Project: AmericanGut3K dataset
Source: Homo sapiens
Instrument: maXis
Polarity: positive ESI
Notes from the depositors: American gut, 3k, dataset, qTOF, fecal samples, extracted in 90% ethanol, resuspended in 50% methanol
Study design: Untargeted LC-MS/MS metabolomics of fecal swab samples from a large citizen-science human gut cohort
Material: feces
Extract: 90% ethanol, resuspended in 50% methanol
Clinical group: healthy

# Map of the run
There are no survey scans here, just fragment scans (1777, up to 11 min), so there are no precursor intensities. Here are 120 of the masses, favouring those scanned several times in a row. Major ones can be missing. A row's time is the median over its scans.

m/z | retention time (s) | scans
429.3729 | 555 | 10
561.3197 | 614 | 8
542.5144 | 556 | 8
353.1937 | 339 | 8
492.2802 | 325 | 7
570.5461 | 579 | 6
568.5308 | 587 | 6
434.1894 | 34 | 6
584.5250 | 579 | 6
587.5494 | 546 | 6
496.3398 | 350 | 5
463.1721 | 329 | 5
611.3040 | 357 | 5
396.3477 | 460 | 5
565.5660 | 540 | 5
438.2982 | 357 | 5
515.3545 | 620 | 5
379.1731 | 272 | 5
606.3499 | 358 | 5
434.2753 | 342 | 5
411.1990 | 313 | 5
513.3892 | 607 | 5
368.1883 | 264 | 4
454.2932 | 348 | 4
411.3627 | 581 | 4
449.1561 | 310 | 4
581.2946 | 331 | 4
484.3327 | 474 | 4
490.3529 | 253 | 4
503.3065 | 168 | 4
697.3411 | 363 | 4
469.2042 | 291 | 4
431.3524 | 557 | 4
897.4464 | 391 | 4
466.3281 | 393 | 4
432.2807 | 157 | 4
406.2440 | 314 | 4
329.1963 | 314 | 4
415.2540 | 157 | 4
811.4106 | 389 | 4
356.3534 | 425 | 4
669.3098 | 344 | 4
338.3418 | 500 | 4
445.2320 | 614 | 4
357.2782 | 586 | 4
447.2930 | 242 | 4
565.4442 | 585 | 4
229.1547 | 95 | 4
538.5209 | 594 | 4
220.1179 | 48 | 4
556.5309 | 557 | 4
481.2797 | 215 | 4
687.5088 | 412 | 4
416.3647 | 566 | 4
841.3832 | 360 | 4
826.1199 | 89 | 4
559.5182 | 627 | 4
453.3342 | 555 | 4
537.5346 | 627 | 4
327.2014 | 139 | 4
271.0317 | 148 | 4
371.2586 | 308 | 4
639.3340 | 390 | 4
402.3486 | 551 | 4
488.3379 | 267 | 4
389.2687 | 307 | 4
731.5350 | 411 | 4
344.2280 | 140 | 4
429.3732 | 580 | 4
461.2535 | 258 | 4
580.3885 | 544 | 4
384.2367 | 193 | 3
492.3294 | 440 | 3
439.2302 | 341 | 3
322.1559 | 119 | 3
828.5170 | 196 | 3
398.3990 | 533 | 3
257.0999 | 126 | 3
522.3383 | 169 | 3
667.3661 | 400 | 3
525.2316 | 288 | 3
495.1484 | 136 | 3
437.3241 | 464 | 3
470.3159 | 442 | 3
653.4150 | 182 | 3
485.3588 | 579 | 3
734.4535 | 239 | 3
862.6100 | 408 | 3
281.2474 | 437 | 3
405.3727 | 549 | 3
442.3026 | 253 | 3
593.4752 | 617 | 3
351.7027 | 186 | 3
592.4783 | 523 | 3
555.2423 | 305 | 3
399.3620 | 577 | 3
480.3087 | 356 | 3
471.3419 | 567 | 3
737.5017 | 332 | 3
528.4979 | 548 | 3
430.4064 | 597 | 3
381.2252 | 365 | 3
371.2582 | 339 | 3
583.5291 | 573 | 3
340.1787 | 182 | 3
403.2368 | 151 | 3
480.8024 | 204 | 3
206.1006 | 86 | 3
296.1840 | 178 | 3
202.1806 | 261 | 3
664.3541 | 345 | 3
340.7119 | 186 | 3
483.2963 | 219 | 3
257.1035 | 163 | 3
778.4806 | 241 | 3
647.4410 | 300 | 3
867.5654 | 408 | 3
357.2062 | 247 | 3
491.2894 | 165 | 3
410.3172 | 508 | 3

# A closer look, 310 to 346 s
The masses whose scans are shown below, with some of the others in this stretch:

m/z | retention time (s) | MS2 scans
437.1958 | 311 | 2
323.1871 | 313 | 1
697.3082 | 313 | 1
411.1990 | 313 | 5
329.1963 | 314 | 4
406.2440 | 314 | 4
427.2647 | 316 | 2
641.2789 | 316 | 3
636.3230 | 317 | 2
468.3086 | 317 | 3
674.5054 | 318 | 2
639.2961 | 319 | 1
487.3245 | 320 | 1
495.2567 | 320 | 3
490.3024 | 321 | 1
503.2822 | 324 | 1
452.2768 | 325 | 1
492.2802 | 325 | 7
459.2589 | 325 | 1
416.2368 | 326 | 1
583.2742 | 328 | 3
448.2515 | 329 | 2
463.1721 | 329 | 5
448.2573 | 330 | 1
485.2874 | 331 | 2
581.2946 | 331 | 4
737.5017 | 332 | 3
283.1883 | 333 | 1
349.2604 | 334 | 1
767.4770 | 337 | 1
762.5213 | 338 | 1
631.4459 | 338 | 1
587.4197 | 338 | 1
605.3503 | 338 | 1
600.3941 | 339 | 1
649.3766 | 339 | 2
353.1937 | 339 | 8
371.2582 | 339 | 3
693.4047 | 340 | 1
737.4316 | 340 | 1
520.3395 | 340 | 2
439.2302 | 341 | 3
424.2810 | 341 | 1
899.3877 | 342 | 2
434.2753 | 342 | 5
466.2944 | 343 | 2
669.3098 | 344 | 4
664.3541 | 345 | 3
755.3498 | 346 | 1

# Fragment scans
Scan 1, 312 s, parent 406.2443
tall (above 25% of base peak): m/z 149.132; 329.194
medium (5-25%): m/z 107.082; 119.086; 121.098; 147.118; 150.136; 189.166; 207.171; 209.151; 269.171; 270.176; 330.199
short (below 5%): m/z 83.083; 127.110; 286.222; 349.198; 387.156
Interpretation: Best ion formula, uncertain: C19H36NO8+. This scan alone may not settle the call. Confidence 0.89.

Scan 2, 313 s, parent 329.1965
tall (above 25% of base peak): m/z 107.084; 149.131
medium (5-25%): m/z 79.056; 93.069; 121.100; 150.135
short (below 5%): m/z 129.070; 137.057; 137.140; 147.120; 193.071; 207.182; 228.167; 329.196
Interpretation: Mass differences fit C6H12O6 to 149.131. Composition C17H29O6+; not identified further. This scan alone may not settle the call. Confidence 0.94.

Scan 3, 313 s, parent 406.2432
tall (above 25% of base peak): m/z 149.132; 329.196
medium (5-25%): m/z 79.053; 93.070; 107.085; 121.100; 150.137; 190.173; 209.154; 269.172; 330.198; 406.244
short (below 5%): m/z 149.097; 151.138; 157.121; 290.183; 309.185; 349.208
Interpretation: Ion C19H36NO8+, likely [M+NH4]+ of C19H32O8; structure open. Confidence 0.95. Class: Carboxylic acids and derivatives.

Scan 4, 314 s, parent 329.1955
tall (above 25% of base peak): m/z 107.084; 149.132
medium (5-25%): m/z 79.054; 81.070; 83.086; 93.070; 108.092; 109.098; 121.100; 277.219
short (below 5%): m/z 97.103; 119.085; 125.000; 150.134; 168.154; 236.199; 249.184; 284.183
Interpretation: Mass differences fit C6H12O6 to 149.132. Ion C17H29O6+, likely [M+H]+ of C17H28O6; structure open. Confidence 0.86. Class: Carboxylic acids and derivatives.

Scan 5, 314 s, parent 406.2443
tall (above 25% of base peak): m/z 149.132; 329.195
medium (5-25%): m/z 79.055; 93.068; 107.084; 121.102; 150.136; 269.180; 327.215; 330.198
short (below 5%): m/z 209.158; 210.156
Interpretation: Ion C19H36NO8+, likely [M+NH4]+ of C19H32O8; structure open. Confidence 0.96. Class: Carboxylic acids and derivatives.

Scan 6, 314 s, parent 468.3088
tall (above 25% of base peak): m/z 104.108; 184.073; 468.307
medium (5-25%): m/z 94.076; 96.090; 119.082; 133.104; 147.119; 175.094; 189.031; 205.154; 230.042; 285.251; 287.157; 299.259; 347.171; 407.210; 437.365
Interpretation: [M+H]+ of LPC 14:0, C22H46NO7P (rule-based lipid annotation).

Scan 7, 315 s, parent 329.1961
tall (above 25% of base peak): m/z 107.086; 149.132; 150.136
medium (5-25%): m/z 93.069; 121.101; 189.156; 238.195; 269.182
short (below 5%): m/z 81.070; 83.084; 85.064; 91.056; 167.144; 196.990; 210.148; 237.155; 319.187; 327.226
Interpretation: Mass differences fit C6H12O6 to 149.132. Ion C17H29O6+, likely [M+H]+ of C17H28O6; structure open. This scan alone may not settle the call. Confidence 0.88.

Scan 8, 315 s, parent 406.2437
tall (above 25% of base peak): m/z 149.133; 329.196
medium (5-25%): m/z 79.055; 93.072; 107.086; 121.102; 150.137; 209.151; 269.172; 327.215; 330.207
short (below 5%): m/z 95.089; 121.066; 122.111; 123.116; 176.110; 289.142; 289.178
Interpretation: Ion C19H36NO8+, likely [M+NH4]+ of C19H32O8; structure open. Confidence 0.94. Class: Carboxylic acids and derivatives.

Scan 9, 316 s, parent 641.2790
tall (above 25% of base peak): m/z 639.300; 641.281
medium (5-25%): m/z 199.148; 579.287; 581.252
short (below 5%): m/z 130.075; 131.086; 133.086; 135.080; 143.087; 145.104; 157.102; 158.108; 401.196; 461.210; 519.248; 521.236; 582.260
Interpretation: By mass alone: 133.086 C6H13O3+, 131.086 C10H11+.

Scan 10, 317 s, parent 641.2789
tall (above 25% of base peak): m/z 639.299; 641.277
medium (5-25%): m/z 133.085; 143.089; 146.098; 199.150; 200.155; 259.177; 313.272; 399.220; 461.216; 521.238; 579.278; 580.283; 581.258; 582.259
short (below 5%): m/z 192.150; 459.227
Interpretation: Mass differences fit C2H4O2 to 581.258, C6H12O6 to 461.216.

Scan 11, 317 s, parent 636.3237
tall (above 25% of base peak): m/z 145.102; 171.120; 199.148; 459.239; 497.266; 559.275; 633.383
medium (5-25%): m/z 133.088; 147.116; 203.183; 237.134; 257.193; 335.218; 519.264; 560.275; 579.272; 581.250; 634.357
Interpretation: By mass alone: 145.102 C11H13+.

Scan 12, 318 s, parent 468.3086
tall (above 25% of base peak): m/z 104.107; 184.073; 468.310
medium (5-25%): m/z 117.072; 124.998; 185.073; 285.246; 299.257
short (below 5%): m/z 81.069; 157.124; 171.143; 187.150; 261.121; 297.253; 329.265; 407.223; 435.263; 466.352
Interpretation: LPC 14:0, C22H46NO7P, [M+H]+; lysophosphatidylcholine by its class-specific fragments.

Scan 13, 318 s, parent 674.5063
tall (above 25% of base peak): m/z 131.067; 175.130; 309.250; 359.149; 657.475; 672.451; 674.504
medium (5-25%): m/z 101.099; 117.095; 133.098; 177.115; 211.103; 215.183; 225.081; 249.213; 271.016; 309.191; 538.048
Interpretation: Composition C33H72NO12+; not identified further. This scan alone may not settle the call. Some main peaks are unassigned, so the spectrum may be mixed.

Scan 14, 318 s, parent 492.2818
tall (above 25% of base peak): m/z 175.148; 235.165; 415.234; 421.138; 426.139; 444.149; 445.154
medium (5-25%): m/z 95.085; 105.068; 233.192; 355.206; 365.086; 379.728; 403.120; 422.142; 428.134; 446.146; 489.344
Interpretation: Best ion formula, uncertain: C23H42NO10+. This scan alone may not settle the call. Some main peaks are unassigned, so the spectrum may be mixed.

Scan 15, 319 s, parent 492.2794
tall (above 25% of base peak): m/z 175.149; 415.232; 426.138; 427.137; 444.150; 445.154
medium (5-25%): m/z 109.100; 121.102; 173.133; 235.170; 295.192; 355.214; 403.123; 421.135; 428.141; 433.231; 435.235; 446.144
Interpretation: Best ion formula, uncertain: C23H42NO10+. This scan alone may not settle the call. Some main peaks are unassigned, so the spectrum may be mixed.

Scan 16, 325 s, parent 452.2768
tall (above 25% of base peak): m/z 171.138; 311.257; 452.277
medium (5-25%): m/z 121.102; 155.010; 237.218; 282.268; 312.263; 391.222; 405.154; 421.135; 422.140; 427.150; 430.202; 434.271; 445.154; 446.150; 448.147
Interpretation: lysophosphatidylethanolamine; LPE 16:1; C21H42NO7P; [M+H]+.

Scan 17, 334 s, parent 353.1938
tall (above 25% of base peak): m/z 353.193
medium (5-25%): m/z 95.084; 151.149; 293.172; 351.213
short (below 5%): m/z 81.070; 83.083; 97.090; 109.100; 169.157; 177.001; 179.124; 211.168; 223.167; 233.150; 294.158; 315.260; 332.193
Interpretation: Ion C17H30NaO6+, likely [M+Na]+ of C17H30O6; structure open. Confidence 0.93.
Candidates for C17H30O6 [M+Na]+, with the chance of each: (3,7-diacetyloxy-2,8-dimethylnonan-5-yl) acetate, CC(=O)OC(CC(OC(C)=O)C(C)C)CC(OC(C)=O)C(C)C (11%) | 2,2-bis(acetyloxymethyl)nonyl acetate, CCCCCCCC(COC(C)=O)(COC(C)=O)COC(C)=O (11%) | other (78%)

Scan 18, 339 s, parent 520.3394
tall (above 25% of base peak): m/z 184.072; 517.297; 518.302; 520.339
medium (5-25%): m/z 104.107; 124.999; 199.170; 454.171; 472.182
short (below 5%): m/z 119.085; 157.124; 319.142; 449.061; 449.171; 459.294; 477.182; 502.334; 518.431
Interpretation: Fragments are those of a lysophosphatidylcholine. Mass fits LPC 18:2, C26H50NO7P, as [M+H]+.

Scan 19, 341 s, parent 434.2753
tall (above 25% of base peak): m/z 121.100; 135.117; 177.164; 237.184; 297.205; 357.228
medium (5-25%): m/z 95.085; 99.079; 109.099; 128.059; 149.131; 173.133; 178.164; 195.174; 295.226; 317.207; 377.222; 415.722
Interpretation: Ion C21H40NO8+, likely [M+NH4]+ of C21H36O8; structure open. Confidence 0.94. Class: Carboxylic acids and derivatives.
Candidates for C21H36O8 [M+NH4]+, with the chance of each: [7-acetyloxy-4,4-bis(3-acetyloxypropyl)heptyl] acetate, CC(=O)OCCCC(CCCOC(C)=O)(CCCOC(C)=O)CCCOC(C)=O (7%) | [(2S,3S,4R)-2,3,4-triacetyloxytridecyl] acetate, CCCCCCCCCC(OC(C)=O)C(OC(C)=O)C(COC(C)=O)OC(C)=O (5%) | other (88%)

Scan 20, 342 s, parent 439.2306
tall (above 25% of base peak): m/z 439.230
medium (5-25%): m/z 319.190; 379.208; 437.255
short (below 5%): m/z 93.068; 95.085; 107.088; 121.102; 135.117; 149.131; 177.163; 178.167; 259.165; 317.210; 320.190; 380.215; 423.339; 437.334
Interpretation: Comes out with scan 19, and together they fit one molecule, C21H36O8, as [M+NH4]+ there and [M+Na]+ here. The ion is then C21H36NaO8+.

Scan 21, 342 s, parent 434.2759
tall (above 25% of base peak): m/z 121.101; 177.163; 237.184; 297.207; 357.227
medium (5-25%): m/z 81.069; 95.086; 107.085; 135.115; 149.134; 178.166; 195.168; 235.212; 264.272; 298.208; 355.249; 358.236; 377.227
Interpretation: Composition C21H40NO8+; not identified further. Confidence 1.00. Class: Carboxylic acids and derivatives.

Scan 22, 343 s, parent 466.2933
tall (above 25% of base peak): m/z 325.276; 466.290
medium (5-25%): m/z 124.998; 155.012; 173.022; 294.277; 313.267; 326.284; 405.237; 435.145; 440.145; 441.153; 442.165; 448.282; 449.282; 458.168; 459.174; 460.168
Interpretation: LPE 17:1, C22H44NO7P, [M+H]+; lysophosphatidylethanolamine by its class-specific fragments.

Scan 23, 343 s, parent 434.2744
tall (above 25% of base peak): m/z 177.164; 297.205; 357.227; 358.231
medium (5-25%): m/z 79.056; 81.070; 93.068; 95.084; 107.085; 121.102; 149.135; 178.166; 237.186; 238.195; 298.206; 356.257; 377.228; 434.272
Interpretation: Ion C21H40NO8+, likely [M+NH4]+ of C21H36O8; structure open. Confidence 0.95. Class: Carboxylic acids and derivatives.
Candidates for C21H36O8 [M+NH4]+, with the chance of each: [7-acetyloxy-4,4-bis(3-acetyloxypropyl)heptyl] acetate, CC(=O)OCCCC(CCCOC(C)=O)(CCCOC(C)=O)CCCOC(C)=O (7%) | [(2S,3S,4R)-2,3,4-triacetyloxytridecyl] acetate, CCCCCCCCCC(OC(C)=O)C(OC(C)=O)C(COC(C)=O)OC(C)=O (5%) | other (88%)

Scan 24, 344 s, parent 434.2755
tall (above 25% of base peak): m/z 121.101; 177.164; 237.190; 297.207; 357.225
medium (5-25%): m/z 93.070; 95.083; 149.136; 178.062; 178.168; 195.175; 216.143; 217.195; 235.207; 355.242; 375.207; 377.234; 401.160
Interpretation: Ion C21H40NO8+, likely [M+NH4]+ of C21H36O8; structure open. Confidence 0.95. Class: Carboxylic acids and derivatives.
Candidates for C21H36O8 [M+NH4]+, with the chance of each: [7-acetyloxy-4,4-bis(3-acetyloxypropyl)heptyl] acetate, CC(=O)OCCCC(CCCOC(C)=O)(CCCOC(C)=O)CCCOC(C)=O (7%) | [(2S,3S,4R)-2,3,4-triacetyloxytridecyl] acetate, CCCCCCCCCC(OC(C)=O)C(OC(C)=O)C(COC(C)=O)OC(C)=O (5%) | other (88%)

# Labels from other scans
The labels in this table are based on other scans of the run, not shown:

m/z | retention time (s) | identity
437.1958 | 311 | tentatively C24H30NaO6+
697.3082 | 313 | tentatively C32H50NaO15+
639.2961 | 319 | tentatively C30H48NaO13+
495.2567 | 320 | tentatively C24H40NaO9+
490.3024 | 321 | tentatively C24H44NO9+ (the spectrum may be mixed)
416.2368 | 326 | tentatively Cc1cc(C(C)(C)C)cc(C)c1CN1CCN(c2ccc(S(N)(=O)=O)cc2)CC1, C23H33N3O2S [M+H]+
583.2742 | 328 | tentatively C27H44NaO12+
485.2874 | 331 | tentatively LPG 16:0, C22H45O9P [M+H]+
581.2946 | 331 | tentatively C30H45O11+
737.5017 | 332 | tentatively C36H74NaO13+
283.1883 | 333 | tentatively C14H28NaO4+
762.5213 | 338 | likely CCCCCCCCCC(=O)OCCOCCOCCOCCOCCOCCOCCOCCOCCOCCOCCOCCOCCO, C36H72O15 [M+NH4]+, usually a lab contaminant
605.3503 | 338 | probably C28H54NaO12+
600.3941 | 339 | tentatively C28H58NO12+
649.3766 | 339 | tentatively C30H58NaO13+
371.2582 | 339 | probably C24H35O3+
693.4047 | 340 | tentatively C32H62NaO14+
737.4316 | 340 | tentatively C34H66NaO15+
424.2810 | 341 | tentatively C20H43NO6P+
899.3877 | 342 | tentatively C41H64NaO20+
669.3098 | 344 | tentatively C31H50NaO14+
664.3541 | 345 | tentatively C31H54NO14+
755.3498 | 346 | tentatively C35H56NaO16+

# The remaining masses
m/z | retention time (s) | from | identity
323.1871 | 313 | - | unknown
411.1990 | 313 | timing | probably [M+Na]+ of the molecule that gives 406.2440 (C19H32O8)
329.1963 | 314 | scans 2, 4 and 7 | probably C17H28O6 [M+H]+
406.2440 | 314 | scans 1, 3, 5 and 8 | probably C19H32O8 [M+NH4]+
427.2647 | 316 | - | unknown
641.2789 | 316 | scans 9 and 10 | unknown
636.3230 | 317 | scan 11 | unknown
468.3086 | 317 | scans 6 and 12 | LPC 14:0, C22H46NO7P [M+H]+
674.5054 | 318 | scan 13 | probably C33H72NO12+ (the spectrum may be mixed)
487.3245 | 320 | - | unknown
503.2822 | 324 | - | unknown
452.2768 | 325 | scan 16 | LPE 16:1, C21H42NO7P [M+H]+
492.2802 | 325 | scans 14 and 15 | tentatively C23H42NO10+ (the spectrum may be mixed)
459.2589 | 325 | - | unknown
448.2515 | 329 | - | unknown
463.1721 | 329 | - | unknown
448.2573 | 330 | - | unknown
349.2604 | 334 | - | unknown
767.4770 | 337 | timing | probably [M+Na]+ of the molecule that gives 762.5213 (C36H72O15), usually a lab contaminant
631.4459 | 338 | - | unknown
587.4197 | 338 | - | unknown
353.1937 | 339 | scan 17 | probably C17H30O6 [M+Na]+
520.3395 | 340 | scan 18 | LPC 18:2, C26H50NO7P [M+H]+
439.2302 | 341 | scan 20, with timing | probably [M+Na]+ of the molecule that gives 434.2753 (C21H36O8)
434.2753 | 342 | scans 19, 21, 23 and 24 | probably C21H36O8 [M+NH4]+
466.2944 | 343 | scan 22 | LPE 17:1, C22H44NO7P [M+H]+

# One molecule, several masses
- At 314 s, 2 masses probably come from one molecule, C19H32O8: 406.2440 [M+NH4]+ and 411.1990 [M+Na]+.
- At 338 s, 2 masses probably come from one molecule, likely CCCCCCCCCC(=O)OCCOCCOCCOCCOCCOCCOCCOCCOCCOCCOCCOCCOCCO (C36H72O15), usually a lab contaminant: 762.5213 [M+NH4]+ and 767.4770 [M+Na]+.
- At 342 s, 2 masses probably come from one molecule, C21H36O8: 434.2753 [M+NH4]+ and 439.2302 [M+Na]+.